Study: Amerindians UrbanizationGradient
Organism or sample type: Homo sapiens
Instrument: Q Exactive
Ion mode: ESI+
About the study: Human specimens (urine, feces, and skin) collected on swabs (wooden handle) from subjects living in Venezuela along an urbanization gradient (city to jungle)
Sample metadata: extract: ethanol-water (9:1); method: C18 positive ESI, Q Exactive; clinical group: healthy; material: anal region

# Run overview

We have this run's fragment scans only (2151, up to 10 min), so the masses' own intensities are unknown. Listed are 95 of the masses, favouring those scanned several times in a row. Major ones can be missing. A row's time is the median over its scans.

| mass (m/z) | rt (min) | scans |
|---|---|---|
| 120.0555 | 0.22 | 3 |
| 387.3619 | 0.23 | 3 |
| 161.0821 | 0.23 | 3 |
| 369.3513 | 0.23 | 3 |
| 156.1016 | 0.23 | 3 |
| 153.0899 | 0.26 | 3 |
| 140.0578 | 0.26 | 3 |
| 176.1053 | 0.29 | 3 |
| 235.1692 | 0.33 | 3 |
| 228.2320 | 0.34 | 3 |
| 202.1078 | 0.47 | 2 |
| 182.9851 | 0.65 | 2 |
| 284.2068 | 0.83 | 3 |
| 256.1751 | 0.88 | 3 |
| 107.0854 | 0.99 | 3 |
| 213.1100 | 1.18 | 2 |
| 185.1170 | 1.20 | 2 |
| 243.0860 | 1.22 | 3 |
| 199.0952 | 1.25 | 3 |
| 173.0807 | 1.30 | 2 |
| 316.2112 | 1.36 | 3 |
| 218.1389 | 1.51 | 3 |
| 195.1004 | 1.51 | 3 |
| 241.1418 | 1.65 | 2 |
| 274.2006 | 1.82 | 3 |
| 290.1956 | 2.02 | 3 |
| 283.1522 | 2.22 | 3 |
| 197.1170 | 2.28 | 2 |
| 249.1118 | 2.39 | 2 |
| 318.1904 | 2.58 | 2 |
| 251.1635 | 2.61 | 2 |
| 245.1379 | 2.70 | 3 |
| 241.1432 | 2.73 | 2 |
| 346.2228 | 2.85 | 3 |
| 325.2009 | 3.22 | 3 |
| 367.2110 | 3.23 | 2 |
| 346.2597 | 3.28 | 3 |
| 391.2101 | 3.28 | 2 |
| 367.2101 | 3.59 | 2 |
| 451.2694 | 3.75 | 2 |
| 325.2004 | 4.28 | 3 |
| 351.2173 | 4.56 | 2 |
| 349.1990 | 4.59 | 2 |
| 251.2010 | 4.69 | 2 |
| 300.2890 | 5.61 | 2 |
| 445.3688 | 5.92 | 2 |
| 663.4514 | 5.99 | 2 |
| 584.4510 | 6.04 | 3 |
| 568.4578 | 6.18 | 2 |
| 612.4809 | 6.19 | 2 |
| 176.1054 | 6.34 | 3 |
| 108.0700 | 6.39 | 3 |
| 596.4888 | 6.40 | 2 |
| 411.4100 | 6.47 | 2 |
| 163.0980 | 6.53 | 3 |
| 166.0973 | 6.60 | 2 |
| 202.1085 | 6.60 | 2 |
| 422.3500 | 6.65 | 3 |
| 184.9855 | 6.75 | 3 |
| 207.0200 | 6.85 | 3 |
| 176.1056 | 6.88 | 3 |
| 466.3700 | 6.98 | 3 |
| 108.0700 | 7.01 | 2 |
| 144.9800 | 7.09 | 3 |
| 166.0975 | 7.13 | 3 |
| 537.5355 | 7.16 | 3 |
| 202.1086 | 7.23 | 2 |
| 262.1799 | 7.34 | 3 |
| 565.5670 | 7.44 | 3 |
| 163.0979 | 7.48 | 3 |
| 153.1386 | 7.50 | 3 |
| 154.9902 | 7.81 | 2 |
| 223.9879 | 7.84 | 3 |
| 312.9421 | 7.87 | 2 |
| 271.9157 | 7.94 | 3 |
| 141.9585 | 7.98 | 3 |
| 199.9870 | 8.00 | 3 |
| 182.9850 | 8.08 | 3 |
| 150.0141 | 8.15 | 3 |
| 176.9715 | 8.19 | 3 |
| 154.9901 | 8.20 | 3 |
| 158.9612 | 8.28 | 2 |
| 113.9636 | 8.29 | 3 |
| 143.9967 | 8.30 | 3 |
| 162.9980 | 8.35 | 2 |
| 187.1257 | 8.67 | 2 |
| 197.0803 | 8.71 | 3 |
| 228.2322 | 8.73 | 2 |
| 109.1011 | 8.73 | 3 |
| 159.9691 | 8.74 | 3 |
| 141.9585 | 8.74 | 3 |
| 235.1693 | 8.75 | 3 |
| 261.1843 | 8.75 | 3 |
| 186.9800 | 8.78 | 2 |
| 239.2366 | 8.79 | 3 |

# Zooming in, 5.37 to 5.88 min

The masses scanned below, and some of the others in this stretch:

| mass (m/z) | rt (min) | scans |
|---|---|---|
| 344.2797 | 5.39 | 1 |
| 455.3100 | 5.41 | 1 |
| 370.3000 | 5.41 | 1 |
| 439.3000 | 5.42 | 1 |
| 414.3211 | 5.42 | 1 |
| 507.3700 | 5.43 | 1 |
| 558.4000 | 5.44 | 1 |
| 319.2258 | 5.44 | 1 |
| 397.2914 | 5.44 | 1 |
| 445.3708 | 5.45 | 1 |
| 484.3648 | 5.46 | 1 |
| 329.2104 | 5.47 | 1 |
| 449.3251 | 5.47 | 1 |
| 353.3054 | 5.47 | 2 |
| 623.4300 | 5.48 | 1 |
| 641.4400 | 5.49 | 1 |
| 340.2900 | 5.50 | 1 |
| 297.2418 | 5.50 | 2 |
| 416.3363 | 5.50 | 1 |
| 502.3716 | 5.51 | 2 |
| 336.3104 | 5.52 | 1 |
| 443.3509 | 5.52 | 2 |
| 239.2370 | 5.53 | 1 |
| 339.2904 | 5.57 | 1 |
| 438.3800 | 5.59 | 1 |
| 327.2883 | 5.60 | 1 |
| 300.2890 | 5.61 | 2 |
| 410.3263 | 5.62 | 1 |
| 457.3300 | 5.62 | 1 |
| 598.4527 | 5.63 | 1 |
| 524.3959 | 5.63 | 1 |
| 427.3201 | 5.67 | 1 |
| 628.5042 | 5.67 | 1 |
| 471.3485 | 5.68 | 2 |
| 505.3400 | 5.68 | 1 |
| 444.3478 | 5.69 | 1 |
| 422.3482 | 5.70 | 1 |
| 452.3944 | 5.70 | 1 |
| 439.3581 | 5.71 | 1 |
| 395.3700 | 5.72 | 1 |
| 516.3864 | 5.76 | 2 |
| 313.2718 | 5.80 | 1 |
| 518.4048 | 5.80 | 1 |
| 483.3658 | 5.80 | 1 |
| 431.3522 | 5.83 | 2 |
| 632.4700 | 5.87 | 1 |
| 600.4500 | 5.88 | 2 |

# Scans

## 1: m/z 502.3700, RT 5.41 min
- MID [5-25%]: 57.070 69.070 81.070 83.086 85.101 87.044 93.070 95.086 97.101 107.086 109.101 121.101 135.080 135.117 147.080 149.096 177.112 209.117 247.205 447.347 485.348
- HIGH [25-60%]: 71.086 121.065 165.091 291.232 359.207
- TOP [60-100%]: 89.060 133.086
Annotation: Ion C27H52NO7+, likely [M+NH4]+ of C27H48O7; structure open. Class: Benzene and substituted derivatives.
Peaks: 57.070: C4H9+ | 69.070: C5H9+ | 71.086: C5H11+ | 81.070: C6H9+ | 83.086: C6H11+ | 85.101: C6H13+ | 87.044: C4H7O2+ | 93.070: C7H9+ | 95.086: C7H11+ | 97.101: C7H13+ | 107.086: C8H11+ | 109.101: C8H13+ | 121.065: C8H9O+ | 135.117: C10H15+ | 147.080: C10H11O+ | 149.096: C10H13O+ | 165.091: C10H13O2+ | 209.117: C12H17O3+ | 247.205: C17H27O+ | 359.207: C18H31O7+ | 485.348: C27H49O7+ (loss of NH3)
Chance of each structure for C27H48O7 [M+NH4]+: CCCCCCC(C)(C)c1ccc(OCCOCCOCCOCCOCCOCCO)cc1 21% | CCCCCCCCCc1ccc(OCCOCCOCCOCCOCCOCCO)cc1 14% | none of these 65%

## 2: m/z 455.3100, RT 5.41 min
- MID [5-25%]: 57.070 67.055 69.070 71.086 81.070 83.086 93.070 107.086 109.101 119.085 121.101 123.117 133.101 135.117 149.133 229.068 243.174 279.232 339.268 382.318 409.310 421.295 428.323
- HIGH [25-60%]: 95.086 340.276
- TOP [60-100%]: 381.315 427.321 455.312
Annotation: Small ions: 149.133 C11H17+, 135.117 C10H15+, 123.117 C9H15+, 119.085 C9H11+, 109.101 C8H13+, 107.086 C8H11+, 95.086 C7H11+, 93.070 C7H9+, 83.086 C6H11+, 81.070 C6H9+, 71.086 C5H11+, 69.070 C5H9+, 67.055 C5H7+, 57.070 C4H9+.

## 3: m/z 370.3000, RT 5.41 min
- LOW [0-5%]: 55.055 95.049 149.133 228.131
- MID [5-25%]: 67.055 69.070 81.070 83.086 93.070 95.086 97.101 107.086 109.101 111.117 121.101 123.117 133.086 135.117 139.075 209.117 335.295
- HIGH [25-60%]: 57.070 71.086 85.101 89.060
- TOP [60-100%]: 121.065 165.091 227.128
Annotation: Small ions: 135.117 C10H15+, 123.117 C9H15+, 121.065 C8H9O+, 111.117 C8H15+, 109.101 C8H13+, 107.086 C8H11+, 97.101 C7H13+, 95.086 C7H11+, 93.070 C7H9+, 89.060 C4H9O2+, 85.101 C6H13+, 83.086 C6H11+, 81.070 C6H9+, 71.086 C5H11+, 69.070 C5H9+, 67.055 C5H7+, 57.070 C4H9+. Often a marker: 89.060 (polyethylene glycol unit); isomers are possible.

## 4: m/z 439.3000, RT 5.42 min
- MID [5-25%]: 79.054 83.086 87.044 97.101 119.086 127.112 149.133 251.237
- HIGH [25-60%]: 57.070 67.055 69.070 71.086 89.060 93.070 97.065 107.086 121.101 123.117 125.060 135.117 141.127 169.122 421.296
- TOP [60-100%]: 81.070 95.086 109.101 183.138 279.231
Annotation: Ranked ion formulas (unconfirmed): C20H43N2O8+ 0.09. Small ions: 149.133 C11H17+, 135.117 C10H15+, 123.117 C9H15+, 119.086 C9H11+, 109.101 C8H13+, 107.086 C8H11+, 97.101 C7H13+, 97.065 C6H9O+, 95.086 C7H11+, 93.070 C7H9+, 89.060 C4H9O2+, 87.044 C4H7O2+, 83.086 C6H11+, 81.070 C6H9+, 79.054 C6H7+, 71.086 C5H11+, 69.070 C5H9+, 67.055 C5H7+, 57.070 C4H9+. Often a marker: 89.060 (polyethylene glycol unit); isomers are possible.

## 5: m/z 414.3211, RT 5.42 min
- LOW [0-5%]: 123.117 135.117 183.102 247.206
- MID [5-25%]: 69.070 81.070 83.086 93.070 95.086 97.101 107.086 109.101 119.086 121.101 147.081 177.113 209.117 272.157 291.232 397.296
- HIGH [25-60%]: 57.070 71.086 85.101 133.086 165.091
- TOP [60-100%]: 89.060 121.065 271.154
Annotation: Tentatively nonoxynol 4, CCCCCCCCCc1ccc(OCCOCCOCCOCCO)cc1 or a related isomer (C23H40O5, [M+NH4]+).
Peaks: 57.070: C4H9+ | 69.070: C5H9+ | 71.086: C5H11+ | 81.070: C6H9+ | 83.086: C6H11+ | 85.101: C6H13+ | 93.070: C7H9+ | 95.086: C7H11+ | 97.101: C7H13+ | 107.086: C8H11+ | 109.101: C8H13+ | 119.086: C9H11+ | 121.065: C8H9O+ | 123.117: C9H15+ | 135.117: C10H15+ | 147.081: C10H11O+ | 165.091: C10H13O2+ | 183.102: C10H15O3+ | 209.117: C12H17O3+ | 271.154: C14H23O5+ | 397.296: C23H41O5+ (loss of NH3)

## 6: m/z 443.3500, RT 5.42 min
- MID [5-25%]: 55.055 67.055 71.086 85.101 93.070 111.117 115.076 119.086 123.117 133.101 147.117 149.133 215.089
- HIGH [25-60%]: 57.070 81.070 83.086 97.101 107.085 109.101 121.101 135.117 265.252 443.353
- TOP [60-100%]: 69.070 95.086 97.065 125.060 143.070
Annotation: Best ion formula, uncertain: C29H47O3+. A better scan would help confirm this.
Peaks: 55.055: C4H7+ | 57.070: C4H9+ | 67.055: C5H7+ | 69.070: C5H9+ | 71.086: C5H11+ | 81.070: C6H9+ | 83.086: C6H11+ | 85.101: C6H13+ | 93.070: C7H9+ | 95.086: C7H11+ | 97.065: C6H9O+ | 97.101: C7H13+ | 107.085: C8H11+ | 109.101: C8H13+ | 111.117: C8H15+ | 115.076: C6H11O2+ | 119.086: C9H11+ | 123.117: C9H15+ | 125.060: C7H9O2+ | 135.117: C10H15+ | 143.070: C7H11O3+ | 147.117: C11H15+ | 149.133: C11H17+ | 265.252: C18H33O+ | 443.353: precursor

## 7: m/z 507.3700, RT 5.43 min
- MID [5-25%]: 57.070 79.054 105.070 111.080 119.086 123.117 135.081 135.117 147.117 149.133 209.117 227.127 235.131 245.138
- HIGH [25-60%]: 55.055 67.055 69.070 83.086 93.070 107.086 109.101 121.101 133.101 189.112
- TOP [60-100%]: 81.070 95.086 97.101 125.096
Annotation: Best ion formula, uncertain: C30H51O6+.
Peaks: 55.055: C4H7+ | 57.070: C4H9+ | 67.055: C5H7+ | 69.070: C5H9+ | 79.054: C6H7+ | 81.070: C6H9+ | 83.086: C6H11+ | 93.070: C7H9+ | 95.086: C7H11+ | 97.101: C7H13+ | 105.070: C8H9+ | 107.086: C8H11+ | 109.101: C8H13+ | 111.080: C7H11O+ | 119.086: C9H11+ | 123.117: C9H15+ | 135.117: C10H15+ | 147.117: C11H15+ | 149.133: C11H17+ | 189.112: C9H17O4+ | 209.117: C12H17O3+ | 227.127: C12H19O4+ | 245.138: C12H21O5+

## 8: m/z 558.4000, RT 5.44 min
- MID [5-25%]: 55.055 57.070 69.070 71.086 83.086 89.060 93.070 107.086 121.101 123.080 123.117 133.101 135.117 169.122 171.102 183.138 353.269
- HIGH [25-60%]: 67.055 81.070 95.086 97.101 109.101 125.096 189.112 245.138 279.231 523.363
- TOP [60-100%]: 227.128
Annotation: Best ion formula, uncertain: C30H56NO8+.
Peaks: 55.055: C4H7+ | 57.070: C4H9+ | 67.055: C5H7+ | 69.070: C5H9+ | 71.086: C5H11+ | 81.070: C6H9+ | 83.086: C6H11+ | 93.070: C7H9+ | 95.086: C7H11+ | 97.101: C7H13+ | 107.086: C8H11+ | 109.101: C8H13+ | 123.117: C9H15+ | 135.117: C10H15+ | 169.122: C10H17O2+ | 171.102: C9H15O3+ | 183.138: C11H19O2+ | 189.112: C9H17O4+ | 227.128: C12H19O4+ | 245.138: C12H21O5+ | 279.231: C18H31O2+ | 353.269: C21H37O4+ | 523.363: C30H51O7+ (loss of H2O + NH3)

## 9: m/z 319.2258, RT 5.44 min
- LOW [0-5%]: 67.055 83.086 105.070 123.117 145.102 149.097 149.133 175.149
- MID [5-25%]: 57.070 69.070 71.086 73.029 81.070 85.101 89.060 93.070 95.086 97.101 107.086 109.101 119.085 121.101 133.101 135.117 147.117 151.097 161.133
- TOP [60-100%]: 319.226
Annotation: Ion C18H32NaO3+, likely [M+Na]+ of C18H32O3; structure open. This ion alone may not settle the call.
Peaks: 57.070: C4H9+ | 67.055: C5H7+ | 69.070: C5H9+ | 71.086: C5H11+ | 73.029: C3H5O2+ | 81.070: C6H9+ | 83.086: C6H11+ | 85.101: C6H13+ | 93.070: C7H9+ | 95.086: C7H11+ | 97.101: C7H13+ | 105.070: C8H9+ | 107.086: C8H11+ | 109.101: C8H13+ | 119.085: C9H11+ | 123.117: C9H15+ | 135.117: C10H15+ | 145.102: C11H13+ | 147.117: C11H15+ | 149.097: C10H13O+ | 149.133: C11H17+ | 161.133: C12H17+ | 175.149: C13H19+ | 319.226: precursor

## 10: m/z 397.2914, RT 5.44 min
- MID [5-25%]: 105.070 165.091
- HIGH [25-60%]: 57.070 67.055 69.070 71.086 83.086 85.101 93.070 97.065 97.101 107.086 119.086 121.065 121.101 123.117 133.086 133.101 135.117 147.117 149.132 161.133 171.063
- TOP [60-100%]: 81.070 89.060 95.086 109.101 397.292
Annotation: Small ions: 161.133 C12H17+, 149.132 C11H17+, 147.117 C11H15+, 135.117 C10H15+, 123.117 C9H15+, 119.086 C9H11+, 109.101 C8H13+, 107.086 C8H11+, 105.070 C8H9+, 97.101 C7H13+, 95.086 C7H11+, 93.070 C7H9+, 89.060 C4H9O2+, 85.101 C6H13+, 83.086 C6H11+, 81.070 C6H9+, 71.086 C5H11+, 69.070 C5H9+, 67.055 C5H7+, 57.070 C4H9+. Often a marker: 89.060 (polyethylene glycol unit); isomers are possible.

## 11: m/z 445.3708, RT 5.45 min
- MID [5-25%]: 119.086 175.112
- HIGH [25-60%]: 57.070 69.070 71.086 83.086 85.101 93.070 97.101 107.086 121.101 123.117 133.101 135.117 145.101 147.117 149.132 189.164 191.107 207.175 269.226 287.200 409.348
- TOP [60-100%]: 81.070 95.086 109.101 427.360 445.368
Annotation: Ranked ion formulas (unconfirmed): C26H53O3S+ 0.69. The first would be C26H52O3S as [M+H]+. Assuming C26H53O3S+: fragments: 427.360 C26H51O2S+, 409.348 C26H49OS+, 207.175 C14H23O+, 189.164 C14H21+, 149.132 C11H17+, 147.117 C11H15+, 145.101 C11H13+, 135.117 C10H15+, 123.117 C9H15+, 119.086 C9H11+, 109.101 C8H13+, 107.086 C8H11+, 97.101 C7H13+, 95.086 C7H11+, 93.070 C7H9+, 85.101 C6H13+, 83.086 C6H11+, 81.070 C6H9+, 71.086 C5H11+, 69.070 C5H9+, 57.070 C4H9+. Mass differences fit H2O to 427.360.

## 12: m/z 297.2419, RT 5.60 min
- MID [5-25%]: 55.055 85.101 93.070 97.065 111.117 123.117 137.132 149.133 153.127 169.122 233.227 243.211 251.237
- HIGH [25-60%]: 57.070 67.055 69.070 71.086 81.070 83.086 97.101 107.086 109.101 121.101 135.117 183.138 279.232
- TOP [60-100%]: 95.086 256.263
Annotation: Composition C18H33O3+; not identified further.
Peaks: 55.055: C4H7+ | 57.070: C4H9+ | 67.055: C5H7+ | 69.070: C5H9+ | 71.086: C5H11+ | 81.070: C6H9+ | 83.086: C6H11+ | 85.101: C6H13+ | 93.070: C7H9+ | 95.086: C7H11+ | 97.065: C6H9O+ | 97.101: C7H13+ | 107.086: C8H11+ | 109.101: C8H13+ | 111.117: C8H15+ | 123.117: C9H15+ | 135.117: C10H15+ | 137.132: C10H17+ | 149.133: C11H17+ | 153.127: C10H17O+ | 169.122: C10H17O2+ | 183.138: C11H19O2+ | 233.227: C17H29+ (loss of CH2O2 + H2O) | 243.211: C18H27+ (loss of 3 H2O) | 251.237: C17H31O+ (loss of CH2O2) | 279.232: C18H31O2+ (loss of H2O)

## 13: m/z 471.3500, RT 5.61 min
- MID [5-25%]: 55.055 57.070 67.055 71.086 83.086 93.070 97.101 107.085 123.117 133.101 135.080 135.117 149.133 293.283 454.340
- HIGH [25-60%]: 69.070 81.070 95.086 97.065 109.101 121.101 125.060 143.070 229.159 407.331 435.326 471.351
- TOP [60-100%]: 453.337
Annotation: Small ions: 149.133 C11H17+, 135.117 C10H15+, 125.060 C7H9O2+, 123.117 C9H15+, 109.101 C8H13+, 107.085 C8H11+, 97.101 C7H13+, 97.065 C6H9O+, 95.086 C7H11+, 93.070 C7H9+, 83.086 C6H11+, 81.070 C6H9+, 71.086 C5H11+, 69.070 C5H9+, 67.055 C5H7+, 57.070 C4H9+, 55.055 C4H7+.

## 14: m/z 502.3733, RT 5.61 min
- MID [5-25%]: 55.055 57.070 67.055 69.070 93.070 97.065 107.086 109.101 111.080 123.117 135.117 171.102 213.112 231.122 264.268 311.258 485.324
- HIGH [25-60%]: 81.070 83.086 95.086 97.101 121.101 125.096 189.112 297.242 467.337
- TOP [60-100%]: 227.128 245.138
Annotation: Composition C27H52NO7+; not identified further. A better scan would help confirm this.
Peaks: 55.055: C4H7+ | 57.070: C4H9+ | 67.055: C5H7+ | 69.070: C5H9+ | 81.070: C6H9+ | 83.086: C6H11+ | 93.070: C7H9+ | 95.086: C7H11+ | 97.065: C6H9O+ | 97.101: C7H13+ | 107.086: C8H11+ | 109.101: C8H13+ | 111.080: C7H11O+ | 123.117: C9H15+ | 135.117: C10H15+ | 171.102: C9H15O3+ | 189.112: C9H17O4+ | 213.112: C11H17O4+ | 227.128: C12H19O4+ | 231.122: C11H19O5+ | 245.138: C12H21O5+ | 264.268: C18H34N+ | 297.242: C18H33O3+ | 311.258: C19H35O3+ | 467.337: C27H47O6+ (loss of H2O + NH3)

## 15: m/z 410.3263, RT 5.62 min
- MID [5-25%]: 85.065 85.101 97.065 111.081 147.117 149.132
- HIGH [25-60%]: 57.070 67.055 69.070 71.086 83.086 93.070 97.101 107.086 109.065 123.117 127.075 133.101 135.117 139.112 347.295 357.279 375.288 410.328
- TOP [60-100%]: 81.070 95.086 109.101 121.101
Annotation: Ion C24H44NO4+, likely [M+NH4]+ of C24H40O4; structure open.
Peaks: 57.070: C4H9+ | 67.055: C5H7+ | 69.070: C5H9+ | 71.086: C5H11+ | 81.070: C6H9+ | 83.086: C6H11+ | 85.065: C5H9O+ | 85.101: C6H13+ | 93.070: C7H9+ | 95.086: C7H11+ | 97.065: C6H9O+ | 97.101: C7H13+ | 107.086: C8H11+ | 109.065: C7H9O+ | 109.101: C8H13+ | 111.081: C7H11O+ | 123.117: C9H15+ | 127.075: C7H11O2+ | 135.117: C10H15+ | 139.112: C9H15O+ | 147.117: C11H15+ | 149.132: C11H17+ | 347.295: C23H39O2+ (loss of CH5NO2) | 357.279: C24H37O2+ (loss of 2 H2O + NH3) | 375.288: C24H39O3+ (loss of H2O + NH3) | 410.328: precursor

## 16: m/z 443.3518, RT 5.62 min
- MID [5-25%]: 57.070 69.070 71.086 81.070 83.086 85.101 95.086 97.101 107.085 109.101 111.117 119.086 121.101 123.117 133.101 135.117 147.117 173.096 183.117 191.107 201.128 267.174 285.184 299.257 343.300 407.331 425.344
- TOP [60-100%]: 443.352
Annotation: Ion C29H47O3+, likely [M+H]+ of C29H46O3; structure open.
Peaks: 57.070: C4H9+ | 69.070: C5H9+ | 71.086: C5H11+ | 81.070: C6H9+ | 83.086: C6H11+ | 85.101: C6H13+ | 95.086: C7H11+ | 97.101: C7H13+ | 107.085: C8H11+ | 109.101: C8H13+ | 111.117: C8H15+ | 119.086: C9H11+ | 123.117: C9H15+ | 135.117: C10H15+ | 147.117: C11H15+ | 173.096: C12H13O+ | 183.117: C14H15+ | 191.107: C12H15O2+ | 201.128: C14H17O+ | 285.184: C19H25O2+ | 299.257: C18H35O3+ | 343.300: C24H39O+ | 407.331: C29H43O+ (loss of 2 H2O) | 443.352: precursor

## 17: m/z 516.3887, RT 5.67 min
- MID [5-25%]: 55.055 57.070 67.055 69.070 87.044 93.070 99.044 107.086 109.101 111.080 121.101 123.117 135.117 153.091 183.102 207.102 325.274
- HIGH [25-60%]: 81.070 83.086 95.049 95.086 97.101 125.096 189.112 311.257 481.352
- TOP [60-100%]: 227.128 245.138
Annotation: Best ion formula, uncertain: C28H54NO7+.
Peaks: 55.055: C4H7+ | 57.070: C4H9+ | 67.055: C5H7+ | 69.070: C5H9+ | 81.070: C6H9+ | 83.086: C6H11+ | 87.044: C4H7O2+ | 93.070: C7H9+ | 95.049: C6H7O+ | 95.086: C7H11+ | 97.101: C7H13+ | 99.044: C5H7O2+ | 107.086: C8H11+ | 109.101: C8H13+ | 111.080: C7H11O+ | 123.117: C9H15+ | 135.117: C10H15+ | 153.091: C9H13O2+ | 183.102: C10H15O3+ | 189.112: C9H17O4+ | 207.102: C12H15O3+ | 227.128: C12H19O4+ | 245.138: C12H21O5+ | 311.257: C19H35O3+ | 325.274: C20H37O3+ | 481.352: C28H49O6+ (loss of H2O + NH3)

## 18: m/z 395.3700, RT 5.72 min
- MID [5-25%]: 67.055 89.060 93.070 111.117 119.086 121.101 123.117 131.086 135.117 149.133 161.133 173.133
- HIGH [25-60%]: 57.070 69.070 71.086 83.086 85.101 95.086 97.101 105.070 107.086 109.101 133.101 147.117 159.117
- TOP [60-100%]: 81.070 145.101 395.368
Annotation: Small ions: 173.133 C13H17+, 161.133 C12H17+, 159.117 C12H15+, 149.133 C11H17+, 147.117 C11H15+, 145.101 C11H13+, 135.117 C10H15+, 131.086 C10H11+, 123.117 C9H15+, 119.086 C9H11+, 111.117 C8H15+, 109.101 C8H13+, 107.086 C8H11+, 105.070 C8H9+, 97.101 C7H13+, 95.086 C7H11+, 93.070 C7H9+, 89.060 C4H9O2+, 85.101 C6H13+, 83.086 C6H11+, 81.070 C6H9+, 71.086 C5H11+, 69.070 C5H9+, 67.055 C5H7+, 57.070 C4H9+. Often a marker: 89.060 (polyethylene glycol unit); isomers are possible.

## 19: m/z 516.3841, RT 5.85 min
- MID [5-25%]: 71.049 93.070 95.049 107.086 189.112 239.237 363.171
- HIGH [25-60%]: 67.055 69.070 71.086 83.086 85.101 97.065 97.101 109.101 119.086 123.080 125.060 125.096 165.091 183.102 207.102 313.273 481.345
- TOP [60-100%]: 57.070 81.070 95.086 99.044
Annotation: Small ions: 119.086 C9H11+, 109.101 C8H13+, 107.086 C8H11+, 99.044 C5H7O2+, 97.101 C7H13+, 97.065 C6H9O+, 95.086 C7H11+, 93.070 C7H9+, 85.101 C6H13+, 83.086 C6H11+, 81.070 C6H9+, 71.086 C5H11+, 71.049 C4H7O+, 69.070 C5H9+, 67.055 C5H7+, 57.070 C4H9+.

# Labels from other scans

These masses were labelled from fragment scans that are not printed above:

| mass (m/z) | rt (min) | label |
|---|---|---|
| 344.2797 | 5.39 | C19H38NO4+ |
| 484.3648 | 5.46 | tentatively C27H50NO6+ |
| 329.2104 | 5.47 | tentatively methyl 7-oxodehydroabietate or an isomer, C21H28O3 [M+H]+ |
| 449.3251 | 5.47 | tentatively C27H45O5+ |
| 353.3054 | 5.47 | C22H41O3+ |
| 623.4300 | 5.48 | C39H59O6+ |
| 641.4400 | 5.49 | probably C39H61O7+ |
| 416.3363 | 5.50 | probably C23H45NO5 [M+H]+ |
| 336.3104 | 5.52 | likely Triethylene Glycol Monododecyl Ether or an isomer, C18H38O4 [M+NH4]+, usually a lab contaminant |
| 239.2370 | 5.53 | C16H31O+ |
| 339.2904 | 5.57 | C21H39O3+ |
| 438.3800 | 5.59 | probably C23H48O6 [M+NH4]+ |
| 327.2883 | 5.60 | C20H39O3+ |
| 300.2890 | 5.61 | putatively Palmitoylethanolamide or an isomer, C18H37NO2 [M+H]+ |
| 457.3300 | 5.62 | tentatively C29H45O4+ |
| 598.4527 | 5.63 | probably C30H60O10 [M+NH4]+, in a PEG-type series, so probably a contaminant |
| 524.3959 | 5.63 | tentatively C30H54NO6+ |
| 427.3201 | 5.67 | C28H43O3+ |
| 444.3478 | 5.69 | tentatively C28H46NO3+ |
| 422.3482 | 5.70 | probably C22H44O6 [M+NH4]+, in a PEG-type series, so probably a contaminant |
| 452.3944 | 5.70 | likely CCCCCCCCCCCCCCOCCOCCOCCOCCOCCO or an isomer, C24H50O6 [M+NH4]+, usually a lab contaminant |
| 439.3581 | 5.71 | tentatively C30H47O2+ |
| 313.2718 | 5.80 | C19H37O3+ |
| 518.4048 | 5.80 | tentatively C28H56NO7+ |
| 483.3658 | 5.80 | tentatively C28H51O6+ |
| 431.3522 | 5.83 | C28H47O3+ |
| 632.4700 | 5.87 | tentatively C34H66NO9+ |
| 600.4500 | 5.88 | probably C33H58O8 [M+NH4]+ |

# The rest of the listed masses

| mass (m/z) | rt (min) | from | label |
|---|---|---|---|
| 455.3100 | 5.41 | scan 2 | no label |
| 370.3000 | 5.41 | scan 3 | no label |
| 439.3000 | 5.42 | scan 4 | no label |
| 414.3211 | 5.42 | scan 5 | tentatively nonoxynol 4 or an isomer, C23H40O5 [M+NH4]+, usually a lab contaminant |
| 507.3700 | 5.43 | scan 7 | tentatively C30H51O6+ |
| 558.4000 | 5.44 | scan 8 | tentatively C30H56NO8+ |
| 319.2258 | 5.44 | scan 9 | probably C18H32O3 [M+Na]+ |
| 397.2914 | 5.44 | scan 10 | no label |
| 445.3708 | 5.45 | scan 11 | no label |
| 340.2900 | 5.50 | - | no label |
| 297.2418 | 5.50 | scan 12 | C18H33O3+ |
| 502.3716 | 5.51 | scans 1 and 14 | probably C27H48O7 [M+NH4]+ |
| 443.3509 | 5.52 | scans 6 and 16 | probably C29H46O3 [M+H]+ |
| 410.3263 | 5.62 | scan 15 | probably C24H40O4 [M+NH4]+ |
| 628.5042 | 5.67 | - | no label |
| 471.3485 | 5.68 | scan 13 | no label |
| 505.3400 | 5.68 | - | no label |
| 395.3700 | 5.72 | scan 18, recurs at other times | no label (perhaps background, or a peak's tail) |
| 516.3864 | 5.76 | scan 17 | tentatively C28H54NO7+ |